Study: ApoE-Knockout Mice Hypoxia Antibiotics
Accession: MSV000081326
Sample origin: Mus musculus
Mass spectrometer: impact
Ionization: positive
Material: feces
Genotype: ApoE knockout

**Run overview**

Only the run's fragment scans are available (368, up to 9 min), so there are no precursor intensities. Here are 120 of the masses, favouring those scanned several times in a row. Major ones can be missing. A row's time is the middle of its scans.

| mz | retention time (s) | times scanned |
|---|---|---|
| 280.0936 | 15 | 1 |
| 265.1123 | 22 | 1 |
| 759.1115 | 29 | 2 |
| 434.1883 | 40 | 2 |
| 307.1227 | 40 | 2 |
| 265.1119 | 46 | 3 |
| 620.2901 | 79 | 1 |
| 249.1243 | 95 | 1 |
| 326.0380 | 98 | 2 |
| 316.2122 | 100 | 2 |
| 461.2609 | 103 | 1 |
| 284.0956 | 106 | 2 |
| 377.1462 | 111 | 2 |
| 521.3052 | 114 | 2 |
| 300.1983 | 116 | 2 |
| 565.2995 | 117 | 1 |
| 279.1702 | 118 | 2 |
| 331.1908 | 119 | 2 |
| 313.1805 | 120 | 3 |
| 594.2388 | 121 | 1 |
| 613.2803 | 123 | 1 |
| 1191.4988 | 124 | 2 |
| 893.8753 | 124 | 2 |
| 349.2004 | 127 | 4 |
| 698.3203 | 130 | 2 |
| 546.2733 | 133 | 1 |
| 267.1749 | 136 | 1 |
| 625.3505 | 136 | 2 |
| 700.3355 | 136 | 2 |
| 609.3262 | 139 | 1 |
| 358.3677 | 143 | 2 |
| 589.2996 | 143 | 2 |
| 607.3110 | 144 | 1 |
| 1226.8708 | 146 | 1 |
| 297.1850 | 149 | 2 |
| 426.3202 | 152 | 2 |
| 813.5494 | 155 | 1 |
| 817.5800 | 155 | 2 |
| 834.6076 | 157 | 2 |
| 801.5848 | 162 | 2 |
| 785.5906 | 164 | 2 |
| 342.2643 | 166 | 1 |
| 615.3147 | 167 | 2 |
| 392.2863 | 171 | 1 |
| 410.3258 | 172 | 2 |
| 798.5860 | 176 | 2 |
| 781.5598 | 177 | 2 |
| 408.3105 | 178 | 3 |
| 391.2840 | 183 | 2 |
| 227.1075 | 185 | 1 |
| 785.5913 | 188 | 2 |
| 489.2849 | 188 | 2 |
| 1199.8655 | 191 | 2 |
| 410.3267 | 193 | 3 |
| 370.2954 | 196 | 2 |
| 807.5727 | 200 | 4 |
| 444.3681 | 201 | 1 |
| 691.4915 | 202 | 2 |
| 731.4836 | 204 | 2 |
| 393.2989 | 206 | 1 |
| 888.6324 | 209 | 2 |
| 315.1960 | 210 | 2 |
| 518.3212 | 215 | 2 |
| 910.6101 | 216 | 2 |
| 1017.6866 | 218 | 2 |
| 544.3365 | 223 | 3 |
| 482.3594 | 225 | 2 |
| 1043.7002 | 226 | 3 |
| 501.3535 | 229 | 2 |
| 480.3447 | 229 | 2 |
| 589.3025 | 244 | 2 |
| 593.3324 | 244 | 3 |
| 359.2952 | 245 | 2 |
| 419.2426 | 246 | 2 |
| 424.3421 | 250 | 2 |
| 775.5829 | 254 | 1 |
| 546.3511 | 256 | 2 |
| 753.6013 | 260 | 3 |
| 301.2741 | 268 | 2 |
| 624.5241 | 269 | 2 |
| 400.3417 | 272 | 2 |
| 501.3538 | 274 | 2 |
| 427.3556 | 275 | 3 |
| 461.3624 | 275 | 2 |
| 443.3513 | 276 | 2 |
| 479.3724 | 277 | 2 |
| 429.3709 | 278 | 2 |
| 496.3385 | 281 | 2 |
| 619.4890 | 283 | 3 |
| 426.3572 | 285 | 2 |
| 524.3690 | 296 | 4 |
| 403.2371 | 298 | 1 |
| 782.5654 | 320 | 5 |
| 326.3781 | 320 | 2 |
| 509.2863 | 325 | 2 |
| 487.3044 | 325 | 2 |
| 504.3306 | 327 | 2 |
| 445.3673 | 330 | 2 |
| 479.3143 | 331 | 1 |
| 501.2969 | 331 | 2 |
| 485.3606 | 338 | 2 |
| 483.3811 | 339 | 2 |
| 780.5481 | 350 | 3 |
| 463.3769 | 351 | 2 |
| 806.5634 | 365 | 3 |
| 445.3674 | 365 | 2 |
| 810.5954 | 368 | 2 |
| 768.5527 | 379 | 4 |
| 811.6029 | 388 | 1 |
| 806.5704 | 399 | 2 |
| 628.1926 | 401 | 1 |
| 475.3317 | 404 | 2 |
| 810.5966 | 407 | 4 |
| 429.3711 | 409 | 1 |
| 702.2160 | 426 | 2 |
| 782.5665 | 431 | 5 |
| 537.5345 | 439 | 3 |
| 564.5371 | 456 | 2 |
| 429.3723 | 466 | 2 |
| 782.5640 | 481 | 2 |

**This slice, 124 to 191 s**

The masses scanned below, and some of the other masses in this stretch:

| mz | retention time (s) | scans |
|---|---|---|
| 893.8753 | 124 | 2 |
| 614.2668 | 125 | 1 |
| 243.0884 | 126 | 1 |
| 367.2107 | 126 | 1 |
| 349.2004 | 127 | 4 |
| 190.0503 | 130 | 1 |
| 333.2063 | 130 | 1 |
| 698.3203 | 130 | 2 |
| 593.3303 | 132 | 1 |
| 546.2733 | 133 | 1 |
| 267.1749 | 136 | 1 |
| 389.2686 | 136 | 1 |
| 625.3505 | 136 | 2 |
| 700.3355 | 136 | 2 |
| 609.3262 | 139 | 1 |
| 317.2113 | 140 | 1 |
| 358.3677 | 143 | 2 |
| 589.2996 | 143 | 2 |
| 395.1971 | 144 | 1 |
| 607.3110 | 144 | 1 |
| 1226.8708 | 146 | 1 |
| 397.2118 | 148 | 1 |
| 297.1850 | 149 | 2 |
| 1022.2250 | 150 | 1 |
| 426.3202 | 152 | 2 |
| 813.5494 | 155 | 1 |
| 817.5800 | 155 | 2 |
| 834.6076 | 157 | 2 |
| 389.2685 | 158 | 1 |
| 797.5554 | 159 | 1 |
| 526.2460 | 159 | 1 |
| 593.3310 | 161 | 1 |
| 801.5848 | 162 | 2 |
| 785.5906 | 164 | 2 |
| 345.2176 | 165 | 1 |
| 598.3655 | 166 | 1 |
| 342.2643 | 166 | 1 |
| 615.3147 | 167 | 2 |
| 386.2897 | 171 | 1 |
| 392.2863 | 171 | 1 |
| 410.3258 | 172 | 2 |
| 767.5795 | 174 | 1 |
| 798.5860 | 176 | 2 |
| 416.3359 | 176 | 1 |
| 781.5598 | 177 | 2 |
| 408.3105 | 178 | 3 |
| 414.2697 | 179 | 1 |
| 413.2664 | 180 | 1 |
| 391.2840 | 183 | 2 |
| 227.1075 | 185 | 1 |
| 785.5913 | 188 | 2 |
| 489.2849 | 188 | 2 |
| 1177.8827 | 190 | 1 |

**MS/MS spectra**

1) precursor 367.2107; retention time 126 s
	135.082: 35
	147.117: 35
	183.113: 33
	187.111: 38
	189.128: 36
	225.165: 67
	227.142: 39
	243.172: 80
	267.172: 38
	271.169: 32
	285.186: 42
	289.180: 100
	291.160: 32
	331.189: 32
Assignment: Ion C20H31O6+, likely [M+H]+ of C20H30O6; structure open.
Annotated peaks:
  m/z 135.082 C9H11O+
  m/z 147.117 C11H15+
  m/z 187.111 C13H15O+
  m/z 189.128 C13H17O+
  m/z 225.165 C17H21+
  m/z 271.169 C18H23O2+
  m/z 285.186 C19H25O2+
  m/z 289.180 C18H25O3+ (loss of C2H6O3)
  m/z 291.160 C17H23O4+ (loss of C3H8O2)
  m/z 331.189 C20H27O4+ (loss of 2 H2O)

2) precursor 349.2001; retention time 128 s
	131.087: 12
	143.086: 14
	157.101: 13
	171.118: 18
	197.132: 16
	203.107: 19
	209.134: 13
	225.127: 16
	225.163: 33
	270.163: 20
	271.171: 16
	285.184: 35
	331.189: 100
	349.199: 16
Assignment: Comes out with scan 1, and the two masses fit one molecule, C20H30O6, as [M+H]+ there and [M+H-H2O]+ here. That would make the ion C20H29O5+.
Annotated peaks:
  m/z 131.087 C10H11+
  m/z 143.086 C11H11+
  m/z 157.101 C12H13+
  m/z 171.118 C13H15+
  m/z 197.132 C15H17+
  m/z 203.107 C13H15O2+
  m/z 225.163 C17H21+
  m/z 271.171 C18H23O2+ (loss of C2H6O3)
  m/z 285.184 C19H25O2+ (loss of CH2O2 + H2O)
  m/z 331.189 C20H27O4+ (loss of H2O)
  m/z 349.199 C20H29O5+ (precursor)

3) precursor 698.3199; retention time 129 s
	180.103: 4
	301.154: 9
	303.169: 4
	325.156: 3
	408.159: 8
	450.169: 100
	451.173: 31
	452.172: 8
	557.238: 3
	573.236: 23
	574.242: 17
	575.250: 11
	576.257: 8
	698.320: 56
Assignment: Ion C35H48N5O8S+, likely [M+H]+ of C35H47N5O8S; structure open.
Candidates for C35H47N5O8S [M+H]+, with the chance of each:
  C=CC1=C(C)C(Cc2[nH]c(Cc3[nH]c(CC4NC(=O)C(CC)=C4C)c(C)c3CCC(=O)O)c(CCC(=O)NCCS(=O)(=O)O)c2C)NC1=O (in silico): 0.15
  none of these: 0.85

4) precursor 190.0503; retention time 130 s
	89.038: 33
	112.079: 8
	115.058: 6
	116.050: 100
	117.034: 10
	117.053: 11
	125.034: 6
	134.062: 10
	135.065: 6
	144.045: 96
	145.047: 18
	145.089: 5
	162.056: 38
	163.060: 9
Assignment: Likely Kynurenic acid, O=C(O)c1cc(=O)c2ccccc2[nH]1 (C10H7NO3, [M+H]+). Likely class: Quinolines and derivatives. A better scan would help confirm this.
Annotated peaks:
  m/z 89.038 C7H5+
  m/z 116.050 C8H6N+ (loss of C2H2O3)
  m/z 117.034 C8H5O+ (loss of C2H3NO2)
  m/z 144.045 C9H6NO+ (loss of CH2O2)
  m/z 162.056 C9H8NO2+ (loss of CO)
Candidates for C10H7NO3 [M+H]+, with the chance of each:
  Kynurenic acid, O=C(O)c1cc(=O)c2ccccc2[nH]1: 0.83
  none of these: 0.17

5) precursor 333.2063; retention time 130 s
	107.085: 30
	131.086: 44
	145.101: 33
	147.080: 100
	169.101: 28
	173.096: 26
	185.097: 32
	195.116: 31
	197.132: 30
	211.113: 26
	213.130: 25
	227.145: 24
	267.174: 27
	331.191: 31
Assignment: Best ion formula, uncertain: C20H29O4+.
Annotated peaks:
  m/z 107.085 C8H11+
  m/z 131.086 C10H11+
  m/z 145.101 C11H13+
  m/z 147.080 C10H11O+
  m/z 169.101 C13H13+
  m/z 173.096 C12H13O+
  m/z 185.097 C13H13O+
  m/z 197.132 C15H17+
  m/z 227.145 C16H19O+
  m/z 267.174 C19H23O+

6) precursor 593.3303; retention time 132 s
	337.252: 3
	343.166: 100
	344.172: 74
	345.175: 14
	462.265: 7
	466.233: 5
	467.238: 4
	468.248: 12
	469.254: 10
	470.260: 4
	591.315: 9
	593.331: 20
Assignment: Ion C33H45N4O6+, likely [M+H]+ of C33H44N4O6; structure open. Likely class: Tetrapyrroles and derivatives.
Annotated peaks:
  m/z 343.166 C19H23N2O4+
  m/z 462.265 C29H36NO4+
  m/z 466.233 C26H32N3O5+
  m/z 467.238 C30H31N2O3+
  m/z 468.248 C26H34N3O5+
  m/z 593.331 C33H45N4O6+ (precursor)
Candidates for C33H44N4O6 [M+H]+, with the chance of each:
  CCC1=C(C)C(=O)NC1CC1=NC(=Cc2[nH]c(CC3NC(=O)C(CC)C3C)c(C)c2CCC(=O)O)C(CCC(=O)O)=C1C (in silico): 0.12
  CCC=C(C)C(Cc1[nH]c(C=C2N=C(CC3NC(=O)C(C)=C3CC)C(C)=C2CCC(=O)O)c(CCC(=O)O)c1C)NC=O: 0.04
  none of these: 0.84

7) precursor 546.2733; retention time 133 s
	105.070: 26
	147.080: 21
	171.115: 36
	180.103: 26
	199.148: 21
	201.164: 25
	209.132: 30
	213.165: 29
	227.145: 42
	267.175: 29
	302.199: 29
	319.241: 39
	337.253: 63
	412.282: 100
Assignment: Best ion formula, uncertain: C26H44NO9S+.
Annotated peaks:
  m/z 105.070 C8H9+
  m/z 147.080 C10H11O+
  m/z 180.103 C10H14NO2+
  m/z 199.148 C15H19+
  m/z 201.164 C15H21+
  m/z 209.132 C16H17+
  m/z 213.165 C16H21+
  m/z 267.175 C19H23O+
  m/z 302.199 C15H28NO5+
  m/z 319.241 C24H31+
  m/z 337.253 C24H33O+
Candidates for C26H43NO9S [M+H]+, with the chance of each:
  CC(CCC(=O)NCC(=O)O)C1CCC2C3C(OS(=O)(=O)O)CC4CC(O)CCC4(C)C3CC(O)C12C: 0.23
  CC(CCC(=O)NCC(=O)O)C1CCC2C3C(O)CC4CC(OS(=O)(=O)O)CCC4(C)C3CC(O)C12C: 0.11
  Cholane glycine derivative, CC(CCC(=O)NCC(=O)O)C1CCC2C3C(O)CC4CC(O)CCC4(C)C3CC(OS(=O)(=O)O)C12C: 0.04
  none of these: 0.62

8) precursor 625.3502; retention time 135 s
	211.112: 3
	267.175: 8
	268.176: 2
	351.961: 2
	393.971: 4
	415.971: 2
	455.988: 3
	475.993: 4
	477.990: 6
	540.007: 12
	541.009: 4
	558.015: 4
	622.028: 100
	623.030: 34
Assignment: Best ion formula, uncertain: C40H49O6+. A better scan would help confirm this. Some main peaks are unassigned, so the spectrum may be mixed.

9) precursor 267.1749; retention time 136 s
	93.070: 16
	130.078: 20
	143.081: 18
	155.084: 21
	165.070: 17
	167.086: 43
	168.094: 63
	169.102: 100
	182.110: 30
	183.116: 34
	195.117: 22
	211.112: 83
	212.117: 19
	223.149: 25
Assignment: Best ion formula, uncertain: C19H23O+.
Annotated peaks:
  m/z 93.070 C7H9+
  m/z 165.070 C13H9+
  m/z 167.086 C13H11+
  m/z 169.102 C13H13+ (loss of C6H10O)
  m/z 183.116 C14H15+ (loss of C5H8O)
  m/z 195.117 C15H15+ (loss of C4H8O)
  m/z 211.112 C15H15O+ (loss of C4H8)
  m/z 223.149 C17H19+ (loss of C2H4O)

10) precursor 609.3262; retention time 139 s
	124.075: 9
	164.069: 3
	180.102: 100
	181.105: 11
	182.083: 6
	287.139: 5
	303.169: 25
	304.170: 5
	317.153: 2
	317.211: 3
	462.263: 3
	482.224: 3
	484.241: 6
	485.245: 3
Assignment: Ion C33H45N4O7+, likely [M+H]+ of C33H44N4O7; structure open. Likely class: Tetrapyrroles and derivatives.
Annotated peaks:
  m/z 124.075 C7H10NO+
  m/z 180.102 C10H14NO2+
  m/z 182.083 C9H12NO3+
  m/z 287.139 C16H19N2O3+
  m/z 484.241 C26H34N3O6+

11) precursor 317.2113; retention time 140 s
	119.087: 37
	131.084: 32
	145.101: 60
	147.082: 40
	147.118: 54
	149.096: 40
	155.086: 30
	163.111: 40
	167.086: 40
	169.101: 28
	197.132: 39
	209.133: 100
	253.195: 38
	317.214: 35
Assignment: Ion C20H29O3+, likely [M+H]+ of C20H28O3; structure open. Likely class: Prenol lipids.
Annotated peaks:
  m/z 119.087 C9H11+
  m/z 131.084 C10H11+
  m/z 145.101 C11H13+
  m/z 147.082 C10H11O+
  m/z 147.118 C11H15+
  m/z 149.096 C10H13O+
  m/z 155.086 C12H11+
  m/z 163.111 C11H15O+
  m/z 167.086 C13H11+
  m/z 169.101 C13H13+
  m/z 197.132 C15H17+
  m/z 253.195 C19H25+ (loss of CH2O2 + H2O)
  m/z 317.214 C20H29O3+ (precursor)
Candidates for C20H28O3 [M+H]+, with the chance of each:
  CC(C)(O)c1ccc2c(c1)CCC1C(C)(C(=O)O)CCCC21C: 0.12
  none of these: 0.88

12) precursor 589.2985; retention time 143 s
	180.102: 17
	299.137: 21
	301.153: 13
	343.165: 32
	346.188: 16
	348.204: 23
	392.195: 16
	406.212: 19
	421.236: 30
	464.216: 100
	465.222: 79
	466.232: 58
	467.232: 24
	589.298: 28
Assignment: Ion C33H41N4O6+, likely [M+H]+ of C33H40N4O6; structure open. Likely class: Tetrapyrroles and derivatives.
Annotated peaks:
  m/z 180.102 C10H14NO2+
  m/z 343.165 C19H23N2O4+
  m/z 392.195 C23H26N3O3+
  m/z 406.212 C24H28N3O3+
  m/z 464.216 C26H30N3O5+
  m/z 465.222 C30H29N2O3+
  m/z 466.232 C26H32N3O5+
Candidates for C33H40N4O6 [M+H]+, with the chance of each:
  CC=C1C(=CC2=NC(=Cc3[nH]c(CC4NC(=O)C(CC)=C4C)c(C)c3CCC(=O)O)C(CCC(=O)O)=C2C)NC(=O)C1C (in silico): 0.13
  none of these: 0.87

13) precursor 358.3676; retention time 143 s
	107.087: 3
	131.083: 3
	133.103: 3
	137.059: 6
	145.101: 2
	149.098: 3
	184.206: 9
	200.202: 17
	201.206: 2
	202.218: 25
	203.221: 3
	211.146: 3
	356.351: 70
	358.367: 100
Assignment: Ion C22H48NO2+, likely [M]+ of C22H48NO2; structure open.

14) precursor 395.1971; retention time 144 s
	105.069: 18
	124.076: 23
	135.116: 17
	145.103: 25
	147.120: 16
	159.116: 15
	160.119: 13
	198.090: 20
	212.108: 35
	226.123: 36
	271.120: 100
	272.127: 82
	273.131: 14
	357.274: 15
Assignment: Best ion formula, uncertain: C23H27N2O4+. A better scan would help confirm this.
Annotated peaks:
  m/z 105.069 C8H9+
  m/z 124.076 C7H10NO+
  m/z 135.116 C10H15+
  m/z 159.116 C12H15+
  m/z 198.090 C13H12NO+
  m/z 212.108 C14H14NO+
  m/z 226.123 C15H16NO+
  m/z 272.127 C16H18NO3+

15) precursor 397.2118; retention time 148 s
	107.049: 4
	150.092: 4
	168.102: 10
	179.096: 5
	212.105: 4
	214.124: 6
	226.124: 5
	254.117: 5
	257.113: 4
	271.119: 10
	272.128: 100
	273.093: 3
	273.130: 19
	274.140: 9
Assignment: Ion C23H29N2O4+, likely [M+H]+ of C23H28N2O4; structure open. A better scan would help confirm this.
Annotated peaks:
  m/z 107.049 C7H7O+
  m/z 150.092 C9H12NO+
  m/z 168.102 C9H14NO2+
  m/z 214.124 C14H16NO+
  m/z 226.124 C15H16NO+
  m/z 254.117 C16H16NO2+
  m/z 272.128 C16H18NO3+

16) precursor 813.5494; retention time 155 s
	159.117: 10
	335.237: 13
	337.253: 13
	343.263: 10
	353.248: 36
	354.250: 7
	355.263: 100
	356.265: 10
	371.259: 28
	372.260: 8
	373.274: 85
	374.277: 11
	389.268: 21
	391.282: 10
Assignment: Best ion formula, uncertain: C48H77O10+. A better scan would help confirm this.
Annotated peaks:
  m/z 159.117 C12H15+
  m/z 335.237 C24H31O+
  m/z 337.253 C24H33O+
  m/z 343.263 C23H35O2+
  m/z 353.248 C24H33O2+
  m/z 355.263 C24H35O2+
  m/z 371.259 C24H35O3+
  m/z 373.274 C24H37O3+
  m/z 389.268 C24H37O4+
  m/z 391.282 C24H39O4+
Candidates for C24H38O5 [2M+H]+, with the chance of each:
  CC(CCC(=O)O)C1CCC2C3C(O)C(=O)C4CC(O)CCC4(C)C3CCC12C: 0.11
  none of these: 0.89

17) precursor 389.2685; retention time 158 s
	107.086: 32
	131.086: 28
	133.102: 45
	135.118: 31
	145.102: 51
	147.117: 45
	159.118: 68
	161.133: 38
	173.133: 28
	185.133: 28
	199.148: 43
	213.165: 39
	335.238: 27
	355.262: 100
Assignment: Ion formula C24H37O4+; adduct and structure open. Likely class: Steroids and steroid derivatives.
Annotated peaks:
  m/z 107.086 C8H11+
  m/z 131.086 C10H11+
  m/z 133.102 C10H13+
  m/z 135.118 C10H15+
  m/z 145.102 C11H13+
  m/z 147.117 C11H15+
  m/z 159.118 C12H15+
  m/z 161.133 C12H17+
  m/z 173.133 C13H17+
  m/z 185.133 C14H17+
  m/z 199.148 C15H19+
  m/z 213.165 C16H21+
  m/z 335.238 C24H31O+ (loss of 3 H2O)

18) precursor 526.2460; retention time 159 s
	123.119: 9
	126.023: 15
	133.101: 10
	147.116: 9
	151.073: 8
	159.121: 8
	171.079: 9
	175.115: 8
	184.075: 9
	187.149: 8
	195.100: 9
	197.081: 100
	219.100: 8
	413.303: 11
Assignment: No annotation.

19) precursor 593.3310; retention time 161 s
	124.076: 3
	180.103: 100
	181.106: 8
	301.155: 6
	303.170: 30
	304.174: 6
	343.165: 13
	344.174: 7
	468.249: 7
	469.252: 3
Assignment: Ion C33H45N4O6+, likely [M+H]+ of C33H44N4O6; structure open. A better scan would help confirm this.
Annotated peaks:
  m/z 180.103 C10H14NO2+
  m/z 301.155 C17H21N2O3+
  m/z 303.170 C17H23N2O3+
  m/z 468.249 C26H34N3O5+
Candidates for C33H44N4O6 [M+H]+, with the chance of each:
  Urobilinogen, CCC1=C(C)C(Cc2[nH]c(Cc3[nH]c(CC4NC(=O)C(C)=C4CC)c(C)c3CCC(=O)O)c(CCC(=O)O)c2C)NC1=O: 0.34
  CCC1=C(C)C(Cc2[nH]c(Cc3[nH]c(CC4NC(=O)C(CC)=C4C)c(C)c3CCC(=O)O)c(CCC(=O)O)c2C)NC1=O: 0.03
  none of these: 0.63

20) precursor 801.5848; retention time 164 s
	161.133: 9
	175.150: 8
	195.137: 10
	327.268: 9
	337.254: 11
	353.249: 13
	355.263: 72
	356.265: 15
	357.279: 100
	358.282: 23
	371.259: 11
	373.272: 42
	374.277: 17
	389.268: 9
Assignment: Best ion formula, uncertain: C48H81O9+. A better scan would help confirm this.
Annotated peaks:
  m/z 161.133 C12H17+
  m/z 175.150 C13H19+
  m/z 195.137 C12H19O2+
  m/z 327.268 C23H35O+
  m/z 337.254 C24H33O+
  m/z 353.249 C24H33O2+
  m/z 355.263 C24H35O2+
  m/z 357.279 C24H37O2+
  m/z 371.259 C24H35O3+
  m/z 373.272 C24H37O3+
  m/z 389.268 C24H37O4+

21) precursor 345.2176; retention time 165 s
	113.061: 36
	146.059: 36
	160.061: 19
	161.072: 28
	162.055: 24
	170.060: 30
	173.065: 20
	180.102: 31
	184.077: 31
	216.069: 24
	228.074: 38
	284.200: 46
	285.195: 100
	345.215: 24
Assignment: Mass differences fit C2H4O2 to 285.195. Small ions: 113.061 C6H9O2+.

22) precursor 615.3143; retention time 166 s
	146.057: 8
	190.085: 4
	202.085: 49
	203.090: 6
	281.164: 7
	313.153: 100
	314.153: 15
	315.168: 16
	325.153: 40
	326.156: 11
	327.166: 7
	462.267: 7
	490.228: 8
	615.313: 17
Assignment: [M+Na]+ of C33H44N4O6; best candidate, uncertain: Urobilinogen, CCC1=C(C)C(Cc2[nH]c(Cc3[nH]c(CC4NC(=O)C(C)=C4CC)c(C)c3CCC(=O)O)c(CCC(=O)O)c2C)NC1=O. Likely class: Tetrapyrroles and derivatives.
Candidates for C33H44N4O6 [M+Na]+, with the chance of each:
  Urobilinogen, CCC1=C(C)C(Cc2[nH]c(Cc3[nH]c(CC4NC(=O)C(C)=C4CC)c(C)c3CCC(=O)O)c(CCC(=O)O)c2C)NC1=O: 0.55
  CCC1=C(C)C(Cc2[nH]c(Cc3[nH]c(CC4NC(=O)C(CC)=C4C)c(C)c3CCC(=O)O)c(CCC(=O)O)c2C)NC1=O: 0.16
  none of these: 0.29

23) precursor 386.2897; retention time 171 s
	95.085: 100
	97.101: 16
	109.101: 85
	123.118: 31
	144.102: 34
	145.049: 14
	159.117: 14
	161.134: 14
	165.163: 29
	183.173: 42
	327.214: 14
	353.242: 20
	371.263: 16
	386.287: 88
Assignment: Best ion formula, uncertain: C21H40NO5+.
Annotated peaks:
  m/z 95.085 C7H11+
  m/z 97.101 C7H13+
  m/z 109.101 C8H13+
  m/z 123.118 C9H15+
  m/z 144.102 C7H14NO2+
  m/z 145.049 C6H9O4+
  m/z 159.117 C12H15+
  m/z 161.134 C12H17+
  m/z 165.163 C12H21+
  m/z 183.173 C12H23O+
  m/z 327.214 C18H31O5+ (loss of C3H9N)
  m/z 386.287 C21H40NO5+ (precursor)

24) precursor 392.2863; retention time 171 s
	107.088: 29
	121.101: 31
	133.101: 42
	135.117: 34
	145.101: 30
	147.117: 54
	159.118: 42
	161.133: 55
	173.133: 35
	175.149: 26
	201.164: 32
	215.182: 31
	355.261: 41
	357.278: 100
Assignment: Ion formula C24H39O4+; adduct and structure open. Likely class: Steroids and steroid derivatives. The selected precursor is its M+1 isotope peak.

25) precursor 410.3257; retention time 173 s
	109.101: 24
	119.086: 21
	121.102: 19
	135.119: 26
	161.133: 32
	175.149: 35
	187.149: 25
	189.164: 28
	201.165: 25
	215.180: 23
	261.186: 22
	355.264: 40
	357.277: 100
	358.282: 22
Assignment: Ion C24H44NO4+, likely [M+NH4]+ of C24H40O4; structure open. Likely class: Steroids and steroid derivatives.
Annotated peaks:
  m/z 109.101 C8H13+
  m/z 119.086 C9H11+
  m/z 121.102 C9H13+
  m/z 161.133 C12H17+
  m/z 175.149 C13H19+
  m/z 187.149 C14H19+
  m/z 189.164 C14H21+
  m/z 201.165 C15H21+
  m/z 215.180 C16H23+
  m/z 357.277 C24H37O2+ (loss of 2 H2O + NH3)
Candidates for C24H40O4 [M+NH4]+, with the chance of each:
  CC(CCC(=O)O)C1CCC2C3CCC4CC(O)CCC4(C)C3C(O)CC12C: 0.07
  3beta,4beta-Dihydroxy-5beta-cholan-24-oic acid, CC(CCC(=O)O)C1CCC2C3CCC4C(O)C(O)CCC4(C)C3CCC12C: 0.07
  1beta,3alpha-Dihydroxy-5beta-cholan-24-oic Acid, CC(CCC(=O)O)C1CCC2C3CCC4CC(O)CC(O)C4(C)C3CCC12C: 0.06
  Hyodeoxycholic acid, CC(CCC(=O)O)C1CCC2C3CC(O)C4CC(O)CCC4(C)C3CCC12C: 0.06
  CC(CCC(=O)O)C1CCC2C3CCC4(O)CC(O)CCC4(C)C3CCC12C: 0.06
  none of these: 0.68

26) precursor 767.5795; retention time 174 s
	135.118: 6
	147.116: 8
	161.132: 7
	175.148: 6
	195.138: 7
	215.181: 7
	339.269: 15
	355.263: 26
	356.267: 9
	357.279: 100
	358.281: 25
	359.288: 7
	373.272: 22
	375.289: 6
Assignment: Tentatively CC(CCC(=O)OC1CCC2(C)C(C1)CC(O)C1C2CCC2(C)C(C(C)CCC(=O)O)CCC12)C1CCC2C3C(O)CC4CC(O)CCC4(C)C3CCC12C or a related isomer (C48H78O7, [M+H]+). Likely class: Steroids and steroid derivatives.
Annotated peaks:
  m/z 135.118 C10H15+
  m/z 147.116 C11H15+
  m/z 161.132 C12H17+
  m/z 175.148 C13H19+
  m/z 195.138 C12H19O2+
  m/z 215.181 C16H23+
  m/z 339.269 C24H35O+
  m/z 355.263 C24H35O2+
  m/z 357.279 C24H37O2+
  m/z 373.272 C24H37O3+
  m/z 375.289 C24H39O3+
Candidates for C48H78O7 [M+H]+, with the chance of each:
  CC(CCC(=O)OC1CCC2(C)C(CCC3C2CC(O)C2(C)C(C(C)CCC(=O)O)CCC32)C1)C1CCC2C3CCC4CC(O)CCC4(C)C3CC(O)C12C: 0.10
  CC(CCC(=O)OC1CCC2(C)C(C1)CC(O)C1C2CCC2(C)C(C(C)CCC(=O)O)CCC12)C1CCC2C3C(O)CC4CC(O)CCC4(C)C3CCC12C: 0.10
  CC(CCC(=O)O)C1CCC2C3C(O)CC4CC(OC(=O)CCC(C)C5CCC6C7CCC8CC(O)CCC8(C)C7CC(O)C56C)CCC4(C)C3CCC12C: 0.04
  CC(CCC(=O)OC1CCC2(C)C(CCC3C2CC(O)C2(C)C(C(C)CCC(=O)O)CCC32)C1)C1CCC2C3C(O)CC4CC(O)CCC4(C)C3CCC12C: 0.03
  none of these: 0.73

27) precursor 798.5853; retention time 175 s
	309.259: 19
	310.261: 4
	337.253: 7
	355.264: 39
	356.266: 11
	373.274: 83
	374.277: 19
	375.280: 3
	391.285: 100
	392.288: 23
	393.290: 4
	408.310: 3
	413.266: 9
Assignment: Best ion formula, uncertain: C48H80NO8+. Another ion of the same compound would help confirm this.
Annotated peaks:
  m/z 309.259 C23H33+
  m/z 337.253 C24H33O+
  m/z 355.264 C24H35O2+
  m/z 373.274 C24H37O3+
  m/z 391.285 C24H39O4+
  m/z 413.266 C26H37O4+

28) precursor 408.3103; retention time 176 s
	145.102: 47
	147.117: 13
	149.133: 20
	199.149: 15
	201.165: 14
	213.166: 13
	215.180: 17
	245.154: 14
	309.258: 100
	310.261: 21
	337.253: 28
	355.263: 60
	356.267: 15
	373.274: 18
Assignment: C24H38O4, [M+NH4]+: 12-Ketolithocholic acid or an isomer (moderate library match). C1CC(C(C)CCC(=O)O)C2(C)C(=O)CC3C(CCC4CC(O)CCC43C)C12. Belongs to Lipids and lipid-like molecules > Steroids and steroid derivatives.
Annotated peaks:
  m/z 145.102 C11H13+
  m/z 147.117 C11H15+
  m/z 149.133 C11H17+
  m/z 199.149 C15H19+
  m/z 201.165 C15H21+
  m/z 213.166 C16H21+
  m/z 215.180 C16H23+
  m/z 309.258 C23H33+
  m/z 337.253 C24H33O+
  m/z 355.263 C24H35O2+ (loss of 2 H2O + NH3)
  m/z 373.274 C24H37O3+ (loss of H2O + NH3)

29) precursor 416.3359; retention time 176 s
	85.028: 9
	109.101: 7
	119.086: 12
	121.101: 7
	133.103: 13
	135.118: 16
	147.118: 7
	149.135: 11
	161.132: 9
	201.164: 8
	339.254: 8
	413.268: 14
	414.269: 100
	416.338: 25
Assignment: Best ion formula, uncertain: C23H46NO5+. A better scan would help confirm this. Some main peaks are unassigned, so the spectrum may be mixed.

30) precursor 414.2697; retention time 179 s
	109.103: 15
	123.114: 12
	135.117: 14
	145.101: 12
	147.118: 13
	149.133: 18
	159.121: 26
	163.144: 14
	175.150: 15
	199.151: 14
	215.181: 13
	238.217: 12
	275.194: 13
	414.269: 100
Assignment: Best ion formula, uncertain: C24H38NaO4+. The selected precursor is its M+1 isotope peak.

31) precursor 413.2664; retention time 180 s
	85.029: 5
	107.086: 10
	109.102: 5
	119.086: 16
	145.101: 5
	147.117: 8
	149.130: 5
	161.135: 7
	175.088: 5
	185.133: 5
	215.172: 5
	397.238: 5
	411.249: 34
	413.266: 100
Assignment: Appears at about the same time as scan 28, and together they fit one molecule, C24H38O4, as [M+NH4]+ there and [M+Na]+ here. The ion is then C24H38NaO4+.
Annotated peaks:
  m/z 85.029 C4H5O2+
  m/z 107.086 C8H11+
  m/z 109.102 C8H13+
  m/z 119.086 C9H11+
  m/z 145.101 C11H13+
  m/z 147.117 C11H15+
  m/z 185.133 C14H17+
  m/z 397.238 C23H34NaO4+ (loss of CH4)
  m/z 413.266 C24H38NaO4+ (precursor)
Candidates for C24H38O4 [M+Na]+, with the chance of each:
  Apocholic acid, CC(CCC(=O)O)C1CCC2=C3CCC4CC(O)CCC4(C)C3CC(O)C21C: 0.20
  Agathadiol diacetate, C=C1CCC2C(C)(COC(C)=O)CCCC2(C)C1CCC(C)=CCOC(C)=O: 0.04
  CCC=CC=CC=CCCCCCCCCC1(C)CC2(C)OC(=O)CC2OO1: 0.04
  none of these: 0.72

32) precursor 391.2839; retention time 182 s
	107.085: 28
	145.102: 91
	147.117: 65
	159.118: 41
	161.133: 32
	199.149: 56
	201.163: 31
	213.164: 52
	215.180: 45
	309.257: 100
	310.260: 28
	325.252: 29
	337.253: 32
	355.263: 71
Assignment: Putatively 12-Ketolithocholic acid (C24H38O4, [M+H]+): CC(CCC(=O)O)C1CCC2C3CCC4CC(O)CCC4(C)C3CC(=O)C12C A positional isomer or stereoisomer could give the same spectrum. (Steroids and steroid derivatives).
Annotated peaks:
  m/z 107.085 C8H11+
  m/z 145.102 C11H13+
  m/z 147.117 C11H15+
  m/z 159.118 C12H15+
  m/z 161.133 C12H17+
  m/z 199.149 C15H19+
  m/z 201.163 C15H21+
  m/z 213.164 C16H21+
  m/z 215.180 C16H23+
  m/z 309.257 C23H33+
  m/z 337.253 C24H33O+ (loss of 3 H2O)
  m/z 355.263 C24H35O2+ (loss of 2 H2O)

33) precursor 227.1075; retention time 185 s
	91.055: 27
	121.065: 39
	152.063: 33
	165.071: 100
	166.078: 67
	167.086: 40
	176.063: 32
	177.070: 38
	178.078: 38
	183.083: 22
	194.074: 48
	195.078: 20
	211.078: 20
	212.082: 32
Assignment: [M+H]+ of C15H14O2; best candidate, uncertain: Pinosylvin methyl ether, COc1cc(O)cc(C=Cc2ccccc2)c1. Likely class: Stilbenes.
Annotated peaks:
  m/z 91.055 C7H7+
  m/z 121.065 C8H9O+
  m/z 165.071 C13H9+ (loss of C2H6O2)
  m/z 167.086 C13H11+ (loss of C2H4O2)
  m/z 177.070 C14H9+
  m/z 211.078 C14H11O2+ (loss of CH4)
Candidates for C15H14O2 [M+H]+, with the chance of each:
  Pinosylvin methyl ether, COc1cc(O)cc(C=Cc2ccccc2)c1: 0.61
  5-methoxy-2-[(E)-2-phenylethenyl]phenol, COc1ccc(C=Cc2ccccc2)c(O)c1: 0.06
  none of these: 0.33

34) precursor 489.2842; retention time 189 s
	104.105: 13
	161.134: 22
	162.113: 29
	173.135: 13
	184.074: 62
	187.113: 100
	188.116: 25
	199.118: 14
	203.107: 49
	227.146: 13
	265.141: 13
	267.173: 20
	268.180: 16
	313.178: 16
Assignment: Small ions: 161.134 C12H17+.

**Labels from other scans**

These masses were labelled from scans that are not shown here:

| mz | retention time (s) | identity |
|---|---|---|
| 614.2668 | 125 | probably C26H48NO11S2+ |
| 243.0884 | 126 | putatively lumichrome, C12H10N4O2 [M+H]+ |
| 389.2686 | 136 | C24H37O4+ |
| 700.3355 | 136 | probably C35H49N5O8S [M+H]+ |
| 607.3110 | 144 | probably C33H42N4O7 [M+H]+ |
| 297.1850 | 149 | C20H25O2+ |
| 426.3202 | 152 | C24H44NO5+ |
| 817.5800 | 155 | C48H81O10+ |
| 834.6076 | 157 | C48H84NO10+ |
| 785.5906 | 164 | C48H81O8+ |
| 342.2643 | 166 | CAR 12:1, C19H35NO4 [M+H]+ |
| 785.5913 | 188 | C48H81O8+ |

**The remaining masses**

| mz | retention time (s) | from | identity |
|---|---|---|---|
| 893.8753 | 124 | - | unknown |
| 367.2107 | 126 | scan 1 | probably C20H30O6 [M+H]+ |
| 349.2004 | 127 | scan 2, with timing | probably [M+H-H2O]+ of the molecule that gives 367.2107 (C20H30O6) |
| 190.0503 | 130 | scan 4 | likely Kynurenic acid, C10H7NO3 [M+H]+ |
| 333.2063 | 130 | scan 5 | tentatively C20H29O4+ |
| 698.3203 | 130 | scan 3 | probably C35H47N5O8S [M+H]+ |
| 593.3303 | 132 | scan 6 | probably C33H44N4O6 [M+H]+ |
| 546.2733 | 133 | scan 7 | tentatively C26H44NO9S+ |
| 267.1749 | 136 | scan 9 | tentatively C19H23O+ |
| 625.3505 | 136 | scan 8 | tentatively C40H49O6+ (the spectrum may be mixed) |
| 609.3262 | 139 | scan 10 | probably C33H44N4O7 [M+H]+ |
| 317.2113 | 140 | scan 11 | probably C20H28O3 [M+H]+ |
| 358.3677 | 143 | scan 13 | probably C22H48NO2 [M]+ |
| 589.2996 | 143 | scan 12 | probably C33H40N4O6 [M+H]+ |
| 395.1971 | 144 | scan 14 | tentatively C23H27N2O4+ |
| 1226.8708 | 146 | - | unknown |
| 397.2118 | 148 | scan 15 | probably C23H28N2O4 [M+H]+ |
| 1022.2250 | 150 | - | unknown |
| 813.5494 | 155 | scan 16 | tentatively C48H77O10+ |
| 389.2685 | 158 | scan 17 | C24H37O4+ |
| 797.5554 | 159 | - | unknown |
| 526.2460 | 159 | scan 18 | unknown |
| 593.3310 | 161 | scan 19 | probably C33H44N4O6 [M+H]+ |
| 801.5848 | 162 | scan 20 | tentatively C48H81O9+ |
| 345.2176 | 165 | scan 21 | unknown |
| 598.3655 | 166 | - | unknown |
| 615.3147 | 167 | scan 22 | tentatively Urobilinogen, C33H44N4O6 [M+Na]+ |
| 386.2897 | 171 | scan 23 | tentatively C21H40NO5+ |
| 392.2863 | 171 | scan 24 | perhaps an isotope peak of C24H39O4+ |
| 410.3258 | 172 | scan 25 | probably C24H40O4 [M+NH4]+ |
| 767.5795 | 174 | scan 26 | tentatively CC(CCC(=O)OC1CCC2(C)C(C1)CC(O)C1C2CCC2(C)C(C(C)CCC(=O)O)CCC12)C1CCC2C3C(O)CC4CC(O)CCC4(C)C3CCC12C or an isomer, C48H78O7 [M+H]+ |
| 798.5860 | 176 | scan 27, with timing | probably [2M+NH4]+ of the molecule that gives 408.3105 (tentatively 12-Ketolithocholic acid or an isomer) |
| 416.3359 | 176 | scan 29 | tentatively C23H46NO5+ (the spectrum may be mixed) |
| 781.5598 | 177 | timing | probably [2M+H]+ of the molecule that gives 408.3105 (tentatively 12-Ketolithocholic acid or an isomer) |
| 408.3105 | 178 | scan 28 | tentatively 12-Ketolithocholic acid or an isomer, C24H38O4 [M+NH4]+ |
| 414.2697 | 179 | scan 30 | perhaps an isotope peak of C24H38NaO4+ |
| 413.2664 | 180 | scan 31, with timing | probably [M+Na]+ of the molecule that gives 391.2840 (putatively 12-Ketolithocholic acid) |
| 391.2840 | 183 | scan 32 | putatively 12-Ketolithocholic acid, C24H38O4 [M+H]+ |
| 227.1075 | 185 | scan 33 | tentatively Pinosylvin methyl ether, C15H14O2 [M+H]+ |
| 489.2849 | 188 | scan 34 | unknown |
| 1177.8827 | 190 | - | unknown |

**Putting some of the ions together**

- At 126 s, 2 masses probably come from one molecule, C20H30O6: 367.2107 [M+H]+ and 349.2004 [M+H-H2O]+.
- At 178 s, 3 masses probably come from one molecule, tentatively 12-Ketolithocholic acid or an isomer (C24H38O4): 408.3105 [M+NH4]+, 781.5598 [2M+H]+ and 798.5860 [2M+NH4]+.
- At 183 s, 2 masses probably come from one molecule, putatively 12-Ketolithocholic acid (C24H38O4): 391.2840 [M+H]+ and 413.2664 [M+Na]+.